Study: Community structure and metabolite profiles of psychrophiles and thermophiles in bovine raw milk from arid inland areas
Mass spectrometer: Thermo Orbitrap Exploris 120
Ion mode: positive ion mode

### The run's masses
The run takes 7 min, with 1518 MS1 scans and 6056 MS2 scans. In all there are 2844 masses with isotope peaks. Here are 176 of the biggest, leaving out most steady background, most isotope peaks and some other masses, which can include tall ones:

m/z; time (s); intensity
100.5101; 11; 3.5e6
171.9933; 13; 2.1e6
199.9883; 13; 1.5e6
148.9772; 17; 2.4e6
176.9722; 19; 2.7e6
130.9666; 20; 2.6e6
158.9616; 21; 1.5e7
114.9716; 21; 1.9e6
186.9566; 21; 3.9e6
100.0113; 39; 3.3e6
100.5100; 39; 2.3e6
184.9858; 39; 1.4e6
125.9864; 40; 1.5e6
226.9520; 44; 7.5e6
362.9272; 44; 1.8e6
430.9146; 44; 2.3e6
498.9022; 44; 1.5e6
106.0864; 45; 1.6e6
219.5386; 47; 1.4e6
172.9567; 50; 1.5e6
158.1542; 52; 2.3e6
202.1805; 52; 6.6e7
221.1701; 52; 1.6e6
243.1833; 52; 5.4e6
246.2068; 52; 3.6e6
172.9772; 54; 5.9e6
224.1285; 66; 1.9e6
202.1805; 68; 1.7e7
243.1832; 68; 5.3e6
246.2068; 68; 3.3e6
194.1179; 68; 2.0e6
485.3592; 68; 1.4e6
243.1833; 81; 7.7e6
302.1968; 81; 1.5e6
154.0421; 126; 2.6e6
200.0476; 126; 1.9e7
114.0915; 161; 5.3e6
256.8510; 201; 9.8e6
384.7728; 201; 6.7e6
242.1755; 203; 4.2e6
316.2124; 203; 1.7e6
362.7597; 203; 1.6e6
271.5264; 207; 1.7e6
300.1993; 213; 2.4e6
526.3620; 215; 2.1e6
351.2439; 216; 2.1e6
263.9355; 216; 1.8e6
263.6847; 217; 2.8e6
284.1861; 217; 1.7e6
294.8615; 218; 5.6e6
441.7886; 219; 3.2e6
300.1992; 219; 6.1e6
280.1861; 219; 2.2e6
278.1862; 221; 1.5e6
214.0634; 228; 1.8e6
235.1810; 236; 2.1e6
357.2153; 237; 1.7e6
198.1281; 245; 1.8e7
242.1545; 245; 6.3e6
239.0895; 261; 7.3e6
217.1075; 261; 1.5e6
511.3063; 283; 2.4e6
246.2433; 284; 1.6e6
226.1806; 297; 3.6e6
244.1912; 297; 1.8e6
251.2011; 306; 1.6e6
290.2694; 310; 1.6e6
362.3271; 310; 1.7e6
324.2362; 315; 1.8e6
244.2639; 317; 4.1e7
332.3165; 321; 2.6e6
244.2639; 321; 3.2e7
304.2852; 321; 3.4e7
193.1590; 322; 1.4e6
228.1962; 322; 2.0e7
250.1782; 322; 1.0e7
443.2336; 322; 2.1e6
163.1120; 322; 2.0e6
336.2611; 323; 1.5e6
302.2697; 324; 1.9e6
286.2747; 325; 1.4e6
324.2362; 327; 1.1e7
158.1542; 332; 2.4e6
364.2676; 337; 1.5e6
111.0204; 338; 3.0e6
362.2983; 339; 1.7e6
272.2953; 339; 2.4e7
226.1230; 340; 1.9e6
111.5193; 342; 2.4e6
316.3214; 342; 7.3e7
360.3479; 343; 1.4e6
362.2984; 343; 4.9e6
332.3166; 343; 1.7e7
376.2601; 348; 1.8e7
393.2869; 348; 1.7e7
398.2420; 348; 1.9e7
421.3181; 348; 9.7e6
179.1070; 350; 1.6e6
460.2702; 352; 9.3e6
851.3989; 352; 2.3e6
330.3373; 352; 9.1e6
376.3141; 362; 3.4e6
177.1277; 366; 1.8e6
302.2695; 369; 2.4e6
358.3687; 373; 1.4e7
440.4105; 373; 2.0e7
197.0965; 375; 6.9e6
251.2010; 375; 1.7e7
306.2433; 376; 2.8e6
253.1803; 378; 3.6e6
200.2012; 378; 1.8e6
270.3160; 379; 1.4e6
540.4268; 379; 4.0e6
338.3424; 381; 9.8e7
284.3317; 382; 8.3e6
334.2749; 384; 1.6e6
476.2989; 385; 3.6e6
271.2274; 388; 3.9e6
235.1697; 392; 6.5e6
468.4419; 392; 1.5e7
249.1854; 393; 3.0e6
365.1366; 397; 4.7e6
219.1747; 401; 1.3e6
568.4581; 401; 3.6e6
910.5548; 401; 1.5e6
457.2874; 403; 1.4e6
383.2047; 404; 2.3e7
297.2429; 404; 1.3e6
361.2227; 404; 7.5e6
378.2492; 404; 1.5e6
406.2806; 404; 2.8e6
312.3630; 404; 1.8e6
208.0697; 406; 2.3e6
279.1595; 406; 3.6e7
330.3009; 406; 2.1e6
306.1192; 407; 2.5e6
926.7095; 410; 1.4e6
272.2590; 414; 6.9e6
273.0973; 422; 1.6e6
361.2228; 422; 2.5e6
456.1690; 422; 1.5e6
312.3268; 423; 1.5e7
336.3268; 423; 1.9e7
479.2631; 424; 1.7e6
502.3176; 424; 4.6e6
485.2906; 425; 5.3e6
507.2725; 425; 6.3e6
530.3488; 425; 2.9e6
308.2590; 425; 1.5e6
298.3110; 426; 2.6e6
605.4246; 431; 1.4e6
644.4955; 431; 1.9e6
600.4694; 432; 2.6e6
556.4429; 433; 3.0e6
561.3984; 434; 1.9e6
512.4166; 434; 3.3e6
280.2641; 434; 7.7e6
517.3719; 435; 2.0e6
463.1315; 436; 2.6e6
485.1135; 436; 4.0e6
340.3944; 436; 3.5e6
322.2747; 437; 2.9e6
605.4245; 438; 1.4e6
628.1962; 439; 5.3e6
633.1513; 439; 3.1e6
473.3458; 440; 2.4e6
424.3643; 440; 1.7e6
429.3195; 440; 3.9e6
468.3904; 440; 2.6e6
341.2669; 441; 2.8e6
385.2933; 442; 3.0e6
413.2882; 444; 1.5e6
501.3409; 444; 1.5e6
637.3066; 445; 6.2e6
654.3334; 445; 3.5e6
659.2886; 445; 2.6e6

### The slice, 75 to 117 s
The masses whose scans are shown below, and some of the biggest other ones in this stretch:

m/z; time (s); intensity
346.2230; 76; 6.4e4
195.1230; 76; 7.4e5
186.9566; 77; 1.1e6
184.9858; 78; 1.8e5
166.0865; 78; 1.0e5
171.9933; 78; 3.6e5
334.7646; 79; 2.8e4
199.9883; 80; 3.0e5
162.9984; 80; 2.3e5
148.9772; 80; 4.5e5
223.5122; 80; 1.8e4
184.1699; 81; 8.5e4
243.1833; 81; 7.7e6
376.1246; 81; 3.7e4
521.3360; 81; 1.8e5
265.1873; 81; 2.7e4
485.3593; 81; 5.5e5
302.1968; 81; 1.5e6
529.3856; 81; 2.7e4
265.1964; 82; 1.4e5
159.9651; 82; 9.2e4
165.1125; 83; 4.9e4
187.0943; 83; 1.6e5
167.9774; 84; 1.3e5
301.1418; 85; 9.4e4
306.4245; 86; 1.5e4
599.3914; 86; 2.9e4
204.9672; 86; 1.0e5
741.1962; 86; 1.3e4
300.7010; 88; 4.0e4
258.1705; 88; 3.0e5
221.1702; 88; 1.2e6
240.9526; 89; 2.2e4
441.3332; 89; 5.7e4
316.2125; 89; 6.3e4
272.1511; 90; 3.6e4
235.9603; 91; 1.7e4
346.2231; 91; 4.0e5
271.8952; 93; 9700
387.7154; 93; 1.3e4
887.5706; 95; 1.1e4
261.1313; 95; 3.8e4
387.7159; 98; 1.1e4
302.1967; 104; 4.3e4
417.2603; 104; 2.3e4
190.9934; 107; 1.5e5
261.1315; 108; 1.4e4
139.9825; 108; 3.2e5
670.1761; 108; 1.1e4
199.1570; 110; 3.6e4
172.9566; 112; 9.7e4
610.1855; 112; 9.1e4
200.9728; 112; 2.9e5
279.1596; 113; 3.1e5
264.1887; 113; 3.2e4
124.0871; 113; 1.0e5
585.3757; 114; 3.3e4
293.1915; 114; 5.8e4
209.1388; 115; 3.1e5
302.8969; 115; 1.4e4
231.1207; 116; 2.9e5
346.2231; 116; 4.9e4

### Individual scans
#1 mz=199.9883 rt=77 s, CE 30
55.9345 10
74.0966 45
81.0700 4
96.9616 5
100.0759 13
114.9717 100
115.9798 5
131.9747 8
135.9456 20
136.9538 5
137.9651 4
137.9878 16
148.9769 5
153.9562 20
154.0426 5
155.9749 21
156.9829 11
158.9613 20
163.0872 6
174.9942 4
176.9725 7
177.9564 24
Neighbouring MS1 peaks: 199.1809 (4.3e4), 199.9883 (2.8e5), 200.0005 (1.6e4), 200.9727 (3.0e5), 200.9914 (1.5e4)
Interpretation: Likely inorganic or metal-containing ion. Estimated probability 0.80.

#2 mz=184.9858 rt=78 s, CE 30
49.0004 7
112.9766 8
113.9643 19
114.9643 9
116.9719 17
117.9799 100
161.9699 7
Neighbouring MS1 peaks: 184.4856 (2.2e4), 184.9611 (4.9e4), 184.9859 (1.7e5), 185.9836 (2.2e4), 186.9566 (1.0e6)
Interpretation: Likely inorganic or metal-containing ion. Estimated probability 0.80.

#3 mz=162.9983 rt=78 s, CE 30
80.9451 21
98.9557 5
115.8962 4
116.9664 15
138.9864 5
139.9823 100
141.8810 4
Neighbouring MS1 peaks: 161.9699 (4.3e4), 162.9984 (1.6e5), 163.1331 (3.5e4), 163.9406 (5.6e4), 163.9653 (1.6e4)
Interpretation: Likely inorganic or metal-containing ion. Estimated probability 0.80.

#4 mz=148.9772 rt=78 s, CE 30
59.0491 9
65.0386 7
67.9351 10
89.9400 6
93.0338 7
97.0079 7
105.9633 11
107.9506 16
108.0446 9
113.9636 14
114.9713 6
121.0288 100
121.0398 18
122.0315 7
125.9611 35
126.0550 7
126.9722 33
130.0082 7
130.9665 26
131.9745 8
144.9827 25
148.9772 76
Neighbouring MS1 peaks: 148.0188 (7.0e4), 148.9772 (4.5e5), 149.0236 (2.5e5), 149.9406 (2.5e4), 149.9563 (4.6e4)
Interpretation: Likely inorganic or metal-containing ion. A better scan would help confirm this. Estimated probability 0.78.

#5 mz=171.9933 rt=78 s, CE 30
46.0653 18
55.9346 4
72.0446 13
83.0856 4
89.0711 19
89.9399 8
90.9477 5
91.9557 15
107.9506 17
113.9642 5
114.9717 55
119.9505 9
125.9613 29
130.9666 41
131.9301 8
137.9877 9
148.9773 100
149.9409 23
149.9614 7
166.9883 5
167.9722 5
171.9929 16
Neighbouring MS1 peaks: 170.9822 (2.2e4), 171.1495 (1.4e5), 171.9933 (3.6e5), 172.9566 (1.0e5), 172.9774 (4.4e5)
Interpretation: Likely inorganic or metal-containing ion. Estimated probability 0.80.

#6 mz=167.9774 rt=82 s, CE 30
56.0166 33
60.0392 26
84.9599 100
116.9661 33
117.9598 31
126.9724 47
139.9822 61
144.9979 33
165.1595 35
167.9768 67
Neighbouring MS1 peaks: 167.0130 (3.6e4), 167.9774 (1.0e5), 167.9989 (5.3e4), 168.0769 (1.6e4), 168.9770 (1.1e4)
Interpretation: Likely inorganic or metal-containing ion. Estimated probability 0.80.

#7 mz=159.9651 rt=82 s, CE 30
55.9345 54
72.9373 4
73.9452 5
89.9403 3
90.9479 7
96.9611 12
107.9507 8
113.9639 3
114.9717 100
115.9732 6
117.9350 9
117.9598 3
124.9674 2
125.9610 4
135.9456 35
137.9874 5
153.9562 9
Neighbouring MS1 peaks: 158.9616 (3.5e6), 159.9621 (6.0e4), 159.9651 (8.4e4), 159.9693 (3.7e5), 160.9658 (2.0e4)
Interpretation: Likely inorganic or metal-containing ion. Estimated probability 0.80. The spectrum may be mixed.

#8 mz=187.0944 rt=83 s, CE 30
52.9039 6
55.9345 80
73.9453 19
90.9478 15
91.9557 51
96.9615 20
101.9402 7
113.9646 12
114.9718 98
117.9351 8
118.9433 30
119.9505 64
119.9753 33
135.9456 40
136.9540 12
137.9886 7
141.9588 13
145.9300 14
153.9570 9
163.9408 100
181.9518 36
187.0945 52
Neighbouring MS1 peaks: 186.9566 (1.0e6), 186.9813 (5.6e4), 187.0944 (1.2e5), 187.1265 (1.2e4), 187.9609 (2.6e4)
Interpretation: Likely inorganic or metal-containing ion. Estimated probability 0.80. The spectrum may be mixed.

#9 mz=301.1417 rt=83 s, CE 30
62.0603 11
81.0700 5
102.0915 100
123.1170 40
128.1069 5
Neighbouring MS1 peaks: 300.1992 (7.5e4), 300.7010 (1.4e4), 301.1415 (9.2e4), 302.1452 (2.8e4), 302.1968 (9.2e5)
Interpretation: Ion formula C16H22NaO4+; adduct and structure open. This ion alone may not settle the call. Some main peaks are unassigned, so the spectrum may be mixed.

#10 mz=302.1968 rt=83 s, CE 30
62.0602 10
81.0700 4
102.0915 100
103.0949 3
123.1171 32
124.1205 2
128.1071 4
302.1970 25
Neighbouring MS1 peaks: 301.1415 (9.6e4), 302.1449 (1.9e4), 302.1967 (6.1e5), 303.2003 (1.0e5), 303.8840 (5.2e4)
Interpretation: Ion formula C15H28NO5+; adduct and structure open. Estimated probability 1.00.
Annotated peaks: m/z 302.1970 C15H28NO5+ (precursor); m/z 128.1071 C7H14NO+; m/z 123.1171 C9H15+; m/z 102.0915 C5H12NO+; m/z 81.0700 C6H9+; m/z 62.0602 C2H8NO+

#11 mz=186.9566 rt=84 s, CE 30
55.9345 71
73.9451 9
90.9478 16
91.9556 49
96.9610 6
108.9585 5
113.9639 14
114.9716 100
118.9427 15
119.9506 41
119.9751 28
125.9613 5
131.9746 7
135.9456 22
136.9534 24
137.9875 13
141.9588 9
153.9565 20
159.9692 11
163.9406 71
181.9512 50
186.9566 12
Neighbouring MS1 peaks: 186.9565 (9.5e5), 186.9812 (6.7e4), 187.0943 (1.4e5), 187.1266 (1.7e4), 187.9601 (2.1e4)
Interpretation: Likely inorganic or metal-containing ion. Estimated probability 0.80.

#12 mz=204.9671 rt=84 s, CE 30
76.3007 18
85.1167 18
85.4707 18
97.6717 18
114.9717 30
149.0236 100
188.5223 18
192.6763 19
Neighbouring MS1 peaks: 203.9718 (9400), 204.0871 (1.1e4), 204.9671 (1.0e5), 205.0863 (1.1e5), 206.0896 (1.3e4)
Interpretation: Likely inorganic or metal-containing ion. A better scan would help confirm this. Estimated probability 0.78. The spectrum may be mixed.

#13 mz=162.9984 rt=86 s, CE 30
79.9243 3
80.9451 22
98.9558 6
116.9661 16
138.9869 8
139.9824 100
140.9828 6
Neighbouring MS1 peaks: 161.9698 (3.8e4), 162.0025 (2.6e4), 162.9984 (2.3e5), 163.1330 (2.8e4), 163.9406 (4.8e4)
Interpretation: Likely inorganic or metal-containing ion. Estimated probability 0.80.

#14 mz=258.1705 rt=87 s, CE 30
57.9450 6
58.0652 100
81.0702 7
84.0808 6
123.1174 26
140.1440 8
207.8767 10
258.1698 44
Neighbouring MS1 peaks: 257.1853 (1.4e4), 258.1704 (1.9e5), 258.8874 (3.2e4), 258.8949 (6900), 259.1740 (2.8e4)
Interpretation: Ion formula C13H24NO4+; adduct and structure open. Estimated probability 1.00.
Annotated peaks: m/z 258.1698 C13H24NO4+ (precursor); m/z 140.1440 C9H18N+; m/z 123.1174 C9H15+; m/z 84.0808 C5H10N+; m/z 81.0702 C6H9+; m/z 58.0652 C3H8N+

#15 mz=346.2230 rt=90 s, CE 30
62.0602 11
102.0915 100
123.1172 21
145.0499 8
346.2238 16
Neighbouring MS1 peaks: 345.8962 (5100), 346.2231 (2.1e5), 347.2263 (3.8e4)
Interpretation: Ion C17H32NO6+, likely [M+H]+ of C17H31NO6; structure open. Estimated probability 0.99.
Structure candidates for C17H31NO6 [M+H]+, most likely first: CC1(C)CC(OC(=O)CCC(=O)OCCO)CC(C)(C)N1CCO (in silico) (16%); CC1(C)CC(OCCOC(=O)CCC(=O)O)CC(C)(C)N1CCO (in silico) (5%); other (79%)
Annotated peaks: m/z 346.2238 C17H32NO6+ (precursor); m/z 145.0499 C6H9O4+; m/z 123.1172 C9H15+; m/z 102.0915 C5H12NO+; m/z 62.0602 C2H8NO+

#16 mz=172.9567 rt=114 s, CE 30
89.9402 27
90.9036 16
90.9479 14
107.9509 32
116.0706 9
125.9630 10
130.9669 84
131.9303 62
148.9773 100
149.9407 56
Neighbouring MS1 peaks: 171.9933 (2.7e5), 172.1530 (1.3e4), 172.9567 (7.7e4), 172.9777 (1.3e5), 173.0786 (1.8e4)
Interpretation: Likely inorganic or metal-containing ion. Estimated probability 0.80. The spectrum may be mixed.

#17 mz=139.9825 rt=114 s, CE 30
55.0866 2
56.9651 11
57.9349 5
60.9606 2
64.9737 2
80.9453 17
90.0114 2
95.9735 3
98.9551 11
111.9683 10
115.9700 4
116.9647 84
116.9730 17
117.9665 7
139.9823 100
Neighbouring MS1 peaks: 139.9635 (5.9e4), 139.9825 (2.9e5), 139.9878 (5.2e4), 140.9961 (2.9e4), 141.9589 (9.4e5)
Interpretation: Likely inorganic or metal-containing ion. Estimated probability 0.80.

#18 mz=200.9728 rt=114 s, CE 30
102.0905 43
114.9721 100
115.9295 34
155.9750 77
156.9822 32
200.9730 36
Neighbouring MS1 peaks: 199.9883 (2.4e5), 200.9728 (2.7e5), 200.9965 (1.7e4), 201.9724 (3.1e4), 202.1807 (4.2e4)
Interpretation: Likely inorganic or metal-containing ion. Estimated probability 0.65.

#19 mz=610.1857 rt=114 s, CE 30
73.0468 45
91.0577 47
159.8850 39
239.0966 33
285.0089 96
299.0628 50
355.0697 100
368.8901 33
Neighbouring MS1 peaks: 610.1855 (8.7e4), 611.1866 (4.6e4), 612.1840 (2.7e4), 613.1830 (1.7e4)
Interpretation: Likely siloxane background ion. Estimated probability 0.95.

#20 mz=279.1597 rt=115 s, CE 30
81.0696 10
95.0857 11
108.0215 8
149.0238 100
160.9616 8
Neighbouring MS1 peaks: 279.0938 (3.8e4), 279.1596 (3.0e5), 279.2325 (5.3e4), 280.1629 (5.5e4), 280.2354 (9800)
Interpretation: Ion C16H23O4+, likely [M+H]+ of C16H22O4; structure open. Estimated probability 0.85. Likely class: Benzene and substituted derivatives.
Annotated peaks: m/z 149.0238 C8H5O3+; m/z 95.0857 C7H11+; m/z 81.0696 C6H9+

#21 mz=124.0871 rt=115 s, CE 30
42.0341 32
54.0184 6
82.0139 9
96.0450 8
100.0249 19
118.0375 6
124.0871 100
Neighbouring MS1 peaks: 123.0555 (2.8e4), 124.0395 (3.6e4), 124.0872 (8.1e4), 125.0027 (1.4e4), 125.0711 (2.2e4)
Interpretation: Ion formula probably C6H10N3+.

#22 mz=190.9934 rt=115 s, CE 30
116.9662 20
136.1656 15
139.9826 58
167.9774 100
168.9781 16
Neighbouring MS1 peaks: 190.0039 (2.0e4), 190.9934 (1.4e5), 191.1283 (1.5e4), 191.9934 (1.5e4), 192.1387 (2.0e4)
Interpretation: Likely inorganic or metal-containing ion. Estimated probability 0.80.

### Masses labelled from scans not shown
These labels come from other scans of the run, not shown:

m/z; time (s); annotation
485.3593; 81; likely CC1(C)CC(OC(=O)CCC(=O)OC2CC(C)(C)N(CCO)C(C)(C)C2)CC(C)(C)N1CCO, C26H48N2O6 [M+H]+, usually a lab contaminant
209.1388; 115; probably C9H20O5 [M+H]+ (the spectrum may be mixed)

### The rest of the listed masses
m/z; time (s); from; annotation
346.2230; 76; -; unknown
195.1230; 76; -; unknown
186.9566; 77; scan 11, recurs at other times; probably an inorganic or metal-containing ion (perhaps background, or a peak's tail)
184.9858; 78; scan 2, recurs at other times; probably an inorganic or metal-containing ion (perhaps background, or a peak's tail)
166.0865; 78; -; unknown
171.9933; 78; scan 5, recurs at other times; probably an inorganic or metal-containing ion (perhaps background, or a peak's tail)
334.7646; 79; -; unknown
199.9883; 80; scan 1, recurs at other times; probably an inorganic or metal-containing ion (perhaps background, or a peak's tail)
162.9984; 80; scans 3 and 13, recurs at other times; probably an inorganic or metal-containing ion (perhaps background, or a peak's tail)
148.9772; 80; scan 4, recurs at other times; probably an inorganic or metal-containing ion (perhaps background, or a peak's tail)
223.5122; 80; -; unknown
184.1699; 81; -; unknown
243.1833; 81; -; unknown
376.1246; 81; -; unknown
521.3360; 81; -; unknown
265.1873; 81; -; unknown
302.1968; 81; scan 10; C15H28NO5+
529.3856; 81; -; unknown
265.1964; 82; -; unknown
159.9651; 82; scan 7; probably an inorganic or metal-containing ion
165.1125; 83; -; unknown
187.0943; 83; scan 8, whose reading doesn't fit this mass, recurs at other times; unknown (perhaps background, or a peak's tail)
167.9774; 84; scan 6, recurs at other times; probably an inorganic or metal-containing ion (perhaps background, or a peak's tail)
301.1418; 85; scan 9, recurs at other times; probably C16H22NaO4+ (the spectrum may be mixed) (perhaps background, or a peak's tail)
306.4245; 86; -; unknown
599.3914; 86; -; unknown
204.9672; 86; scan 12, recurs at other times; probably an inorganic or metal-containing ion (perhaps background, or a peak's tail)
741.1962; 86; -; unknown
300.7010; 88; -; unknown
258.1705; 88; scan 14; C13H24NO4+
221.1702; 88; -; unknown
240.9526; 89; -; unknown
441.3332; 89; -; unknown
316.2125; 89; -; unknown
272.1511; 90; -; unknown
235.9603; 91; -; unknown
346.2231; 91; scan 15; probably C17H31NO6 [M+H]+
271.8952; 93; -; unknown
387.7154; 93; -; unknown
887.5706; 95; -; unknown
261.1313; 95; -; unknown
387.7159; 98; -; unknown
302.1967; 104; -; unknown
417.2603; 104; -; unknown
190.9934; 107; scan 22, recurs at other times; probably an inorganic or metal-containing ion (perhaps background, or a peak's tail)
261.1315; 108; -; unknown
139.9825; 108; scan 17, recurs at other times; probably an inorganic or metal-containing ion (perhaps background, or a peak's tail)
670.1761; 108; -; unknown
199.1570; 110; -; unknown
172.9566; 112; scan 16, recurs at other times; probably an inorganic or metal-containing ion (perhaps background, or a peak's tail)
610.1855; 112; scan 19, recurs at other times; probably a siloxane background ion (perhaps background, or a peak's tail)
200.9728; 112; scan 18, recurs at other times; probably an inorganic or metal-containing ion (perhaps background, or a peak's tail)
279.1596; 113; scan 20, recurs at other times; probably C16H22O4 [M+H]+ (perhaps background, or a peak's tail)
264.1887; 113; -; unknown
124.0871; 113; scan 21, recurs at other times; tentatively C6H10N3+ (perhaps background, or a peak's tail)
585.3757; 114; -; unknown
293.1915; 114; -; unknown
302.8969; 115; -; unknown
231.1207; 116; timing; probably [M+Na]+ of the molecule that gives 209.1388 (C9H20O5)
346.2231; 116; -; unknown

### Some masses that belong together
- At 115 s, 2 masses probably come from one molecule, C9H20O5: 209.1388 [M+H]+ and 231.1207 [M+Na]+.